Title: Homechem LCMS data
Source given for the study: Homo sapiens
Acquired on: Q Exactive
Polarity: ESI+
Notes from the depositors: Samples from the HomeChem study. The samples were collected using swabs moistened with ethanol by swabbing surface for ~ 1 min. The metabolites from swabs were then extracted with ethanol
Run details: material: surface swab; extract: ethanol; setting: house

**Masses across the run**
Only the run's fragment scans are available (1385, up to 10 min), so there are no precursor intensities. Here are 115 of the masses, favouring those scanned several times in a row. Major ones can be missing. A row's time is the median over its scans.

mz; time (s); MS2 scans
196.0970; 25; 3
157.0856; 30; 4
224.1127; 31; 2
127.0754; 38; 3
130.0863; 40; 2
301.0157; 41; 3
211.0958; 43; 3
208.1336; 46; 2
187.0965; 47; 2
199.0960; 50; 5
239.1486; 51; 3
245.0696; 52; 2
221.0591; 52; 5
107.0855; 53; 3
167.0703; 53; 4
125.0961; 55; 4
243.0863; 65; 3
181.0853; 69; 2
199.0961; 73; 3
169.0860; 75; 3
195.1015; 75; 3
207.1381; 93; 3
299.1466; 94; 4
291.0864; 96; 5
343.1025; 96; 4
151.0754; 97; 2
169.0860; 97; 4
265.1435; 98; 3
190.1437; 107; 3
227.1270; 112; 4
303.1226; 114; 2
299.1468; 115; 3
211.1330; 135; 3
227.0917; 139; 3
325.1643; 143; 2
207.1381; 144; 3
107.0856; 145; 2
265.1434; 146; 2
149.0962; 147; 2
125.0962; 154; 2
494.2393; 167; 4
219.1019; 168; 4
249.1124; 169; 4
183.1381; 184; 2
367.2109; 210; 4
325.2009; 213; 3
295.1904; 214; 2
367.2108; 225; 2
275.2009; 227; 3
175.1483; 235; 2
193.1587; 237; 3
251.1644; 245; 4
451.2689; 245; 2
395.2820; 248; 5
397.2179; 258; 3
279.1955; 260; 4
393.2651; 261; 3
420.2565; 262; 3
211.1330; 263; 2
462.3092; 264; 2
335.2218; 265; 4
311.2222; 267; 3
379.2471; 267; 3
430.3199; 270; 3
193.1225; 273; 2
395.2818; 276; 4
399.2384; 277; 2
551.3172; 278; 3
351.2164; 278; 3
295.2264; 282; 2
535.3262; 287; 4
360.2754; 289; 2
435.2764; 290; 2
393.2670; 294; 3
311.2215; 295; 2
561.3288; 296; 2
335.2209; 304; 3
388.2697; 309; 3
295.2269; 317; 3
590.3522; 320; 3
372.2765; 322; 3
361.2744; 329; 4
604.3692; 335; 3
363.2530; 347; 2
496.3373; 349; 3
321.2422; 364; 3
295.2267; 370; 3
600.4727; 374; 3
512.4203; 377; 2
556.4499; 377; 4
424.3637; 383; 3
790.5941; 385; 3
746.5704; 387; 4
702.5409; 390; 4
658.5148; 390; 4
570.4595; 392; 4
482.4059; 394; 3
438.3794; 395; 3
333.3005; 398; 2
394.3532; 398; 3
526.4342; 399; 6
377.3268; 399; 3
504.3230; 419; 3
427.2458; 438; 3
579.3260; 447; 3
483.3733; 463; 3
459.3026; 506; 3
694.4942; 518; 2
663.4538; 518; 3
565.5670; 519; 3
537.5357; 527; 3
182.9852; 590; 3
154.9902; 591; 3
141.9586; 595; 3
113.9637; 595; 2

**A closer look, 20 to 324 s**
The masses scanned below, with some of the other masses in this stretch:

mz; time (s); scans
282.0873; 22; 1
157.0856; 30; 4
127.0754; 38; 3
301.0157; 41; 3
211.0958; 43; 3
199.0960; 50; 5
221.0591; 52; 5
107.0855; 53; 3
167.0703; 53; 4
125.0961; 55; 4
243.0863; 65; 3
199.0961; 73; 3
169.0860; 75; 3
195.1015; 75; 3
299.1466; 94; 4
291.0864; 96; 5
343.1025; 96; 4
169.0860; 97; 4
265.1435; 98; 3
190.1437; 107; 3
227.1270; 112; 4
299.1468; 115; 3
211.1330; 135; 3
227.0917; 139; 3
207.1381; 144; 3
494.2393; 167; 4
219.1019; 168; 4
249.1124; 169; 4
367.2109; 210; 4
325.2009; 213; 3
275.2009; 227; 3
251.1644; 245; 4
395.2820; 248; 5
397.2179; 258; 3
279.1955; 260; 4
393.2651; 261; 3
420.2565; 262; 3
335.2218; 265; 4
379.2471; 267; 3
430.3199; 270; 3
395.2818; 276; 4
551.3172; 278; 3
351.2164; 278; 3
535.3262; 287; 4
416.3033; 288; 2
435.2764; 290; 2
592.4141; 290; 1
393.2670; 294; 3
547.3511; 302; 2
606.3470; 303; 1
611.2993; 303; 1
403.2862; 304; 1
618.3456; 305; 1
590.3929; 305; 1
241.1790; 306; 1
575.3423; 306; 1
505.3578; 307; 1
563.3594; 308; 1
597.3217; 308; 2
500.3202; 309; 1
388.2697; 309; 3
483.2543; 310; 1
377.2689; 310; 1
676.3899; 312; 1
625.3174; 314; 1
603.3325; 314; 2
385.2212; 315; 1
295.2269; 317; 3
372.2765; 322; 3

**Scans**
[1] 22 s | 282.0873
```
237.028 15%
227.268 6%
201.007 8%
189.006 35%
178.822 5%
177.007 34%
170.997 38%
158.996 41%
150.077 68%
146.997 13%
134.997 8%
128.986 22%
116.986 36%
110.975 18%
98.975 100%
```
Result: Reads as calcium adduct ion (CaC8H20NO7+). Estimated probability 0.78.

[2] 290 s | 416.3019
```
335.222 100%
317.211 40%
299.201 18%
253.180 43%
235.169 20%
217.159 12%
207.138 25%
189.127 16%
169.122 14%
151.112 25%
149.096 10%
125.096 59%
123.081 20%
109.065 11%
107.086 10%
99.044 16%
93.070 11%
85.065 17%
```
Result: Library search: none. Ranked ion formulas (unconfirmed): C22H42NO6+, score 0.49. By mass alone: 169.122 C10H17O2+, 151.112 C10H15O+, 149.096 C10H13O+, 109.065 C7H9O+, 107.086 C8H11+, 99.044 C5H7O2+, 93.070 C7H9+, 85.065 C5H9O+.

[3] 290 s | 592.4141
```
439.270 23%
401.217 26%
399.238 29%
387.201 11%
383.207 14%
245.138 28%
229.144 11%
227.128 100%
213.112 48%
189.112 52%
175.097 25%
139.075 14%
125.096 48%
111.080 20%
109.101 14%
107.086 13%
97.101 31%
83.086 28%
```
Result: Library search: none. Formula: undetermined. By mass alone: 111.080 C7H11O+, 109.101 C8H13+, 107.086 C8H11+, 97.101 C7H13+, 83.086 C6H11+.

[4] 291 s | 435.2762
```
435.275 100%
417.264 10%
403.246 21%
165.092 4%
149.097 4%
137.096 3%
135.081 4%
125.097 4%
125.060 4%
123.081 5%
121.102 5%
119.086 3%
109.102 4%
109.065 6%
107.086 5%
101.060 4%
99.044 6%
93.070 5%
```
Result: Ion formula probably C25H39O6+. This scan alone may not settle the call. Estimated probability 0.80.
Assigned peaks:
  93.070 C7H9+
  99.044 C5H7O2+
  101.060 C5H9O2+
  107.086 C8H11+
  109.065 C7H9O+
  109.102 C8H13+
  119.086 C9H11+
  125.060 C7H9O2+
  137.096 C9H13O+
  149.097 C10H13O+
  165.092 C10H13O2+
  403.246 C24H35O5+ (CH4O lost)
  417.264 C25H37O5+ (H2O lost)
  435.275 C25H39O6+ (precursor)

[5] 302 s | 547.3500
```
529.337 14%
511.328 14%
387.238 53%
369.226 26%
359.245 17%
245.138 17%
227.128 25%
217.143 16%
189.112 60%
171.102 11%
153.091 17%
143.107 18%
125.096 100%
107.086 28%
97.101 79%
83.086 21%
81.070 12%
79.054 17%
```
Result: C28H51O10+; most likely C28H50O10 as [M+H]+. No structure assigned. Estimated probability 0.83.
Assigned peaks:
  79.054 C6H7+
  81.070 C6H9+
  83.086 C6H11+
  97.101 C7H13+
  107.086 C8H11+
  143.107 C8H15O2+
  153.091 C9H13O2+
  171.102 C9H15O3+
  189.112 C9H17O4+
  217.143 C11H21O4+
  227.128 C12H19O4+
  245.138 C12H21O5+
  369.226 C20H33O6+
  387.238 C20H35O7+
  511.328 C28H47O8+ (2 H2O lost)
  529.337 C28H49O9+ (H2O lost)

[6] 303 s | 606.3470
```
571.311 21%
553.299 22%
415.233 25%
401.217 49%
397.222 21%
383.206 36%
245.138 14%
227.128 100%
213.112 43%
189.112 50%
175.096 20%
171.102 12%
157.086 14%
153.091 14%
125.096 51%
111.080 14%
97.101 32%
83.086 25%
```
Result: Ion formula probably C29H52NO12+.
Assigned peaks:
  83.086 C6H11+
  97.101 C7H13+
  111.080 C7H11O+
  153.091 C9H13O2+
  157.086 C8H13O3+
  171.102 C9H15O3+
  175.096 C8H15O4+
  189.112 C9H17O4+
  213.112 C11H17O4+
  227.128 C12H19O4+
  245.138 C12H21O5+
  383.206 C20H31O7+
  397.222 C21H33O7+
  401.217 C20H33O8+
  415.233 C21H35O8+
  553.299 C29H45O10+ (2 H2O + NH3 lost)
  571.311 C29H47O11+ (H2O + NH3 lost)

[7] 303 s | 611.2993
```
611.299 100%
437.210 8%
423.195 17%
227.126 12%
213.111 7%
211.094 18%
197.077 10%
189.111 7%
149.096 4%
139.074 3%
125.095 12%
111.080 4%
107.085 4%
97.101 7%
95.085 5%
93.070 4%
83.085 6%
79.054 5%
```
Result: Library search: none. Formula: undetermined. By mass alone: 149.096 C10H13O+, 107.085 C8H11+, 97.101 C7H13+, 95.085 C7H11+, 93.070 C7H9+, 83.085 C6H11+, 79.054 C6H7+.

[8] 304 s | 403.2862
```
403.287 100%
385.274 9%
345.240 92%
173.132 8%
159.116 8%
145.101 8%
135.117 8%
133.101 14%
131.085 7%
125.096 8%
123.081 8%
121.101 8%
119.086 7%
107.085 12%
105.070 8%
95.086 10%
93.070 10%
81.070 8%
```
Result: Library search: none. Formula: undetermined. By mass alone: 173.132 C13H17+, 159.116 C12H15+, 145.101 C11H13+, 135.117 C10H15+, 133.101 C10H13+, 131.085 C10H11+, 119.086 C9H11+, 107.085 C8H11+, 105.070 C8H9+, 95.086 C7H11+, 93.070 C7H9+, 81.070 C6H9+.

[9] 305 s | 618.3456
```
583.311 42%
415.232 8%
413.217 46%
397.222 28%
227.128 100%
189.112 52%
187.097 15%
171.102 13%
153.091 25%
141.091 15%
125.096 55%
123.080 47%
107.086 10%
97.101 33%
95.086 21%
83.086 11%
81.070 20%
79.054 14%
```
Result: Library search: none. Formula: undetermined. By mass alone: 171.102 C9H15O3+, 141.091 C8H13O2+, 107.086 C8H11+, 97.101 C7H13+, 95.086 C7H11+, 83.086 C6H11+, 81.070 C6H9+, 79.054 C6H7+.

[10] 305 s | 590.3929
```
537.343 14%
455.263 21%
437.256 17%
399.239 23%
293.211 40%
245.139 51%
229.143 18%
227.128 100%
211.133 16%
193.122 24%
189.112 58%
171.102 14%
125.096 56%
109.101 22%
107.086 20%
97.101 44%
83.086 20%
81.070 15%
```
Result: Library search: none. Formula: undetermined. By mass alone: 171.102 C9H15O3+, 109.101 C8H13+, 107.086 C8H11+, 97.101 C7H13+, 83.086 C6H11+, 81.070 C6H9+.

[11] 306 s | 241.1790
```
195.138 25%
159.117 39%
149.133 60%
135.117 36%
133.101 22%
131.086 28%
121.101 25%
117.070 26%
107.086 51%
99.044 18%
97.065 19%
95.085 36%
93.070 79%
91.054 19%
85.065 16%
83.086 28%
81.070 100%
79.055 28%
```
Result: Tentatively the lipid FA 12:2;O ethyl ester (C14H24O3, [M+H]+). Estimated probability 0.58.
Assigned peaks:
  79.055 C6H7+
  81.070 C6H9+
  83.086 C6H11+
  85.065 C5H9O+
  91.054 C7H7+
  93.070 C7H9+
  95.085 C7H11+
  97.065 C6H9O+
  99.044 C5H7O2+
  107.086 C8H11+
  117.070 C9H9+
  131.086 C10H11+
  135.117 C10H15+
  149.133 C11H17+ (C3H8O3 lost)
  159.117 C12H15+
  195.138 C12H19O2+ (C2H6O lost)

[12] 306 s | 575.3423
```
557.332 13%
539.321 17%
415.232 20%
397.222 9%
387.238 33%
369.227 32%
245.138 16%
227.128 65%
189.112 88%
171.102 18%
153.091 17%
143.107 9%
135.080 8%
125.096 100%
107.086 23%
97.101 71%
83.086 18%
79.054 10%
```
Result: Ion formula probably C29H51O11+.
Assigned peaks:
  79.054 C6H7+
  83.086 C6H11+
  97.101 C7H13+
  107.086 C8H11+
  143.107 C8H15O2+
  153.091 C9H13O2+
  171.102 C9H15O3+
  189.112 C9H17O4+
  227.128 C12H19O4+
  245.138 C12H21O5+
  369.227 C20H33O6+
  387.238 C20H35O7+
  397.222 C21H33O7+
  415.232 C21H35O8+
  539.321 C29H47O9+ (2 H2O lost)
  557.332 C29H49O10+ (H2O lost)

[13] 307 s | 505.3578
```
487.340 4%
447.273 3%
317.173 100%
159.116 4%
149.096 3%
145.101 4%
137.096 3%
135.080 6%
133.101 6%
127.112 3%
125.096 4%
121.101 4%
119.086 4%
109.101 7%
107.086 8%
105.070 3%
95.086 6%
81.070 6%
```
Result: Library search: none. Formula: undetermined. By mass alone: 133.101 C10H13+, 109.101 C8H13+, 107.086 C8H11+, 95.086 C7H11+, 81.070 C6H9+.

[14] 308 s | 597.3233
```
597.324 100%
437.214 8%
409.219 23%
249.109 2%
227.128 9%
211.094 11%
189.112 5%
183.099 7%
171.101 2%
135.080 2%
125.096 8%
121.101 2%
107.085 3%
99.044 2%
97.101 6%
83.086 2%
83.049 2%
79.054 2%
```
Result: Ion formula probably C29H50NaO11+.
Assigned peaks:
  79.054 C6H7+
  83.049 C5H7O+
  83.086 C6H11+
  97.101 C7H13+
  99.044 C5H7O2+
  107.085 C8H11+
  171.101 C9H15O3+
  183.099 C8H16NaO3+
  189.112 C9H17O4+
  211.094 C9H16NaO4+
  227.128 C12H19O4+
  409.219 C20H34NaO7+
  437.214 C21H34NaO8+
  597.324 C29H50NaO11+ (precursor)

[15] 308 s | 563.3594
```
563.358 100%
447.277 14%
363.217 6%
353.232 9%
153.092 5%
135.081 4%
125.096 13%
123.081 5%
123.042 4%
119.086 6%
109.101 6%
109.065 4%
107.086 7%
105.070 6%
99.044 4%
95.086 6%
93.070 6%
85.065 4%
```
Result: Ion formula probably C32H51O8+. This scan alone may not settle the call. Estimated probability 0.75.
Assigned peaks:
  85.065 C5H9O+
  93.070 C7H9+
  95.086 C7H11+
  99.044 C5H7O2+
  105.070 C8H9+
  107.086 C8H11+
  109.065 C7H9O+
  109.101 C8H13+
  119.086 C9H11+
  153.092 C9H13O2+
  353.232 C20H33O5+
  363.217 C21H31O5+
  563.358 C32H51O8+ (precursor)

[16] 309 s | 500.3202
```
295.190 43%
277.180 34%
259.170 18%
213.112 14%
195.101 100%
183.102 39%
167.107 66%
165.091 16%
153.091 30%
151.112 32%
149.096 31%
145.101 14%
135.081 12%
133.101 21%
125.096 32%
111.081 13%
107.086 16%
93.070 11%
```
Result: C26H46NO8+; most likely C26H42O8 as [M+NH4]+. No structure assigned. This scan alone may not settle the call. Estimated probability 0.84.
Assigned peaks:
  93.070 C7H9+
  107.086 C8H11+
  111.081 C7H11O+
  133.101 C10H13+
  145.101 C11H13+
  149.096 C10H13O+
  151.112 C10H15O+
  153.091 C9H13O2+
  165.091 C10H13O2+
  167.107 C10H15O2+
  183.102 C10H15O3+
  195.101 C11H15O3+
  213.112 C11H17O4+
  259.170 C17H23O2+
  277.180 C17H25O3+
  295.190 C17H27O4+

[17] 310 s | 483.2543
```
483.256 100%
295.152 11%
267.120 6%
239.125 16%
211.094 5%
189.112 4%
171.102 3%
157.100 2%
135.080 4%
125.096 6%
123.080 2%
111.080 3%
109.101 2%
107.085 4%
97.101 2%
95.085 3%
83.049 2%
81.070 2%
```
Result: Ion formula probably C23H40NaO9+. Estimated probability 0.59.
Assigned peaks:
  81.070 C6H9+
  83.049 C5H7O+
  95.085 C7H11+
  97.101 C7H13+
  107.085 C8H11+
  109.101 C8H13+
  111.080 C7H11O+
  157.100 C12H13+
  171.102 C9H15O3+
  189.112 C9H17O4+
  211.094 C9H16NaO4+
  239.125 C11H20NaO4+
  267.120 C12H20NaO5+
  295.152 C14H24NaO5+
  483.256 C23H40NaO9+ (precursor)

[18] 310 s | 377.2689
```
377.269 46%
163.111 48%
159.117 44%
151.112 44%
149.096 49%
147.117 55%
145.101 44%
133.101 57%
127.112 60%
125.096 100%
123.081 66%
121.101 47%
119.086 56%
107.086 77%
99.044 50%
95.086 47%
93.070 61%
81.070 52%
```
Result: Ion formula probably C23H37O4+. This scan alone may not settle the call. Estimated probability 0.78.
Assigned peaks:
  81.070 C6H9+
  93.070 C7H9+
  95.086 C7H11+
  99.044 C5H7O2+
  107.086 C8H11+
  119.086 C9H11+
  127.112 C8H15O+
  133.101 C10H13+
  145.101 C11H13+
  147.117 C11H15+
  149.096 C10H13O+
  151.112 C10H15O+
  159.117 C12H15+
  163.111 C11H15O+
  377.269 C23H37O4+ (precursor)

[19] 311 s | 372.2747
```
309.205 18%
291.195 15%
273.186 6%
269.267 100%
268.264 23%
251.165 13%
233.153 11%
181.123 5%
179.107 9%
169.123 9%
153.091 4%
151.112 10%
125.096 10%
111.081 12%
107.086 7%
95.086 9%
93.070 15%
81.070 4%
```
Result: Ion formula probably C20H38NO5+. This spectrum alone may not be enough to confirm it.

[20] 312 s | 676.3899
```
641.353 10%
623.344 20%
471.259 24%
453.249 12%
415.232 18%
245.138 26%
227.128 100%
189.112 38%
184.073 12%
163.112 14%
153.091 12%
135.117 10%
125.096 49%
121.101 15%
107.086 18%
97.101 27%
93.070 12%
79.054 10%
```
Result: Ion formula probably C33H58NO13+. Another ion of the same compound would help confirm this. Estimated probability 0.56.
Assigned peaks:
  79.054 C6H7+
  93.070 C7H9+
  97.101 C7H13+
  107.086 C8H11+
  135.117 C10H15+
  153.091 C9H13O2+
  163.112 C11H15O+
  189.112 C9H17O4+
  227.128 C12H19O4+
  245.138 C12H21O5+
  415.232 C21H35O8+
  453.249 C24H37O8+
  471.259 C24H39O9+
  623.344 C33H51O11+ (2 H2O + NH3 lost)
  641.353 C33H53O12+ (H2O + NH3 lost)

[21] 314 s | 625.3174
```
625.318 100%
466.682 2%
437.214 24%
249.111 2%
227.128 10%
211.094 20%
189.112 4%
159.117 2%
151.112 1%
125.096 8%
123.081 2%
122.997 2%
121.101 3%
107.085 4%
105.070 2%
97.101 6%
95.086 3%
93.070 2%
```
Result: Ion formula probably C30H50NaO12+.
Assigned peaks:
  93.070 C7H9+
  95.086 C7H11+
  97.101 C7H13+
  105.070 C8H9+
  107.085 C8H11+
  151.112 C10H15O+
  159.117 C12H15+
  189.112 C9H17O4+
  211.094 C9H16NaO4+
  227.128 C12H19O4+
  249.111 C14H17O4+
  437.214 C21H34NaO8+
  625.318 C30H50NaO12+ (precursor)

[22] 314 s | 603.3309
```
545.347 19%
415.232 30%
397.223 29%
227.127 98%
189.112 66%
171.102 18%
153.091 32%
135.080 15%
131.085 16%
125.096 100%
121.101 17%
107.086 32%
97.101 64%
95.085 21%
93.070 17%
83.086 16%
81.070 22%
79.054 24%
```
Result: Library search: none. Formula: undetermined. By mass alone: 171.102 C9H15O3+, 131.085 C10H11+, 107.086 C8H11+, 97.101 C7H13+, 95.085 C7H11+, 93.070 C7H9+, 83.086 C6H11+, 81.070 C6H9+, 79.054 C6H7+.

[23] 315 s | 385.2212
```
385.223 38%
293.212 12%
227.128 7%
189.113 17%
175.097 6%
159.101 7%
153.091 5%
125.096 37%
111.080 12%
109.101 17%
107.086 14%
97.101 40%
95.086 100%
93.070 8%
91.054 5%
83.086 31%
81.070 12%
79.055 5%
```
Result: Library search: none. Ranked ion formulas (unconfirmed): C20H33O7+, score 0.49. By mass alone: 159.101 C8H15O3+, 111.080 C7H11O+, 109.101 C8H13+, 107.086 C8H11+, 97.101 C7H13+, 95.086 C7H11+, 93.070 C7H9+, 83.086 C6H11+, 81.070 C6H9+, 79.055 C6H7+.

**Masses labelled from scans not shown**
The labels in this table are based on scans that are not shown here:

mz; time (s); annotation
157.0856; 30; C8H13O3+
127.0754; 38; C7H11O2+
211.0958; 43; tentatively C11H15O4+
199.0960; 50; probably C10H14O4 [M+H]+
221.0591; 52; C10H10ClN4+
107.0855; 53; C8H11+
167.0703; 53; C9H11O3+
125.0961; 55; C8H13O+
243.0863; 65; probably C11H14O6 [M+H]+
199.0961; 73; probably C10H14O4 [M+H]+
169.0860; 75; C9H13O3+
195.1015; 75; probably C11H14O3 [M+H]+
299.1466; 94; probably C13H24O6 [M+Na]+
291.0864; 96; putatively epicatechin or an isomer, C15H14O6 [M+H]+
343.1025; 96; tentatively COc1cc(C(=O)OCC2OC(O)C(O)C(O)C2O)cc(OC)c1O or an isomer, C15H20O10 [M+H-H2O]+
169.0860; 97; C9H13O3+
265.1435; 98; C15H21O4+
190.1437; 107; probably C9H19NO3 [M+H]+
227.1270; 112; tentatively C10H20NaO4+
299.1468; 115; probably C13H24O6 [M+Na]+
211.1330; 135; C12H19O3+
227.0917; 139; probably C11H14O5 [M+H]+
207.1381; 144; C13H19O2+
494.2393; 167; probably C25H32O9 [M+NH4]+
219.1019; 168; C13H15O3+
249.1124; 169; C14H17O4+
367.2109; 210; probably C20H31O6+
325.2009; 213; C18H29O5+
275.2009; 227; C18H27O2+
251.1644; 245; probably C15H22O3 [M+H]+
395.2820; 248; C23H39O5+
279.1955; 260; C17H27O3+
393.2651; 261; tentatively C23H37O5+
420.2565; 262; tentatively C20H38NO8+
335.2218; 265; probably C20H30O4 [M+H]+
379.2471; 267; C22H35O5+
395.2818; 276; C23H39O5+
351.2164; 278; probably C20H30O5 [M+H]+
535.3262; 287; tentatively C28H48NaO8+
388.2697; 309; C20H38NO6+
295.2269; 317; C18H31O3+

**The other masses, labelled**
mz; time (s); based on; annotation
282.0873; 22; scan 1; probably a calcium adduct ion
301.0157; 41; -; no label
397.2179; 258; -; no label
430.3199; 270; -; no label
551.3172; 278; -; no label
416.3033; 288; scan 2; no label
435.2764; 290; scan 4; tentatively C25H39O6+
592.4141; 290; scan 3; no label
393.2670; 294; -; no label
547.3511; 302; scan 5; probably C28H50O10 [M+H]+
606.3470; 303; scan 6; tentatively C29H52NO12+
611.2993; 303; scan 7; no label
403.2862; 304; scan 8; no label
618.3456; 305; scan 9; no label
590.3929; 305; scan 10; no label
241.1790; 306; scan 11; tentatively FA 12:2;O ethyl ester, C14H24O3 [M+H]+
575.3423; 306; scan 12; tentatively C29H51O11+
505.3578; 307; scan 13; no label
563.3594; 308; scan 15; tentatively C32H51O8+
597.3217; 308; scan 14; tentatively C29H50NaO11+
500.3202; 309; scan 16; probably C26H42O8 [M+NH4]+
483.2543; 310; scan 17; tentatively C23H40NaO9+
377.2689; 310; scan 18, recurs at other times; tentatively C23H37O4+ (perhaps background, or a peak's tail)
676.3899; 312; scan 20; tentatively C33H58NO13+
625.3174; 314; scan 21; tentatively C30H50NaO12+
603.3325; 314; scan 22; no label
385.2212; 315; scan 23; no label
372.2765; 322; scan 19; tentatively C20H38NO5+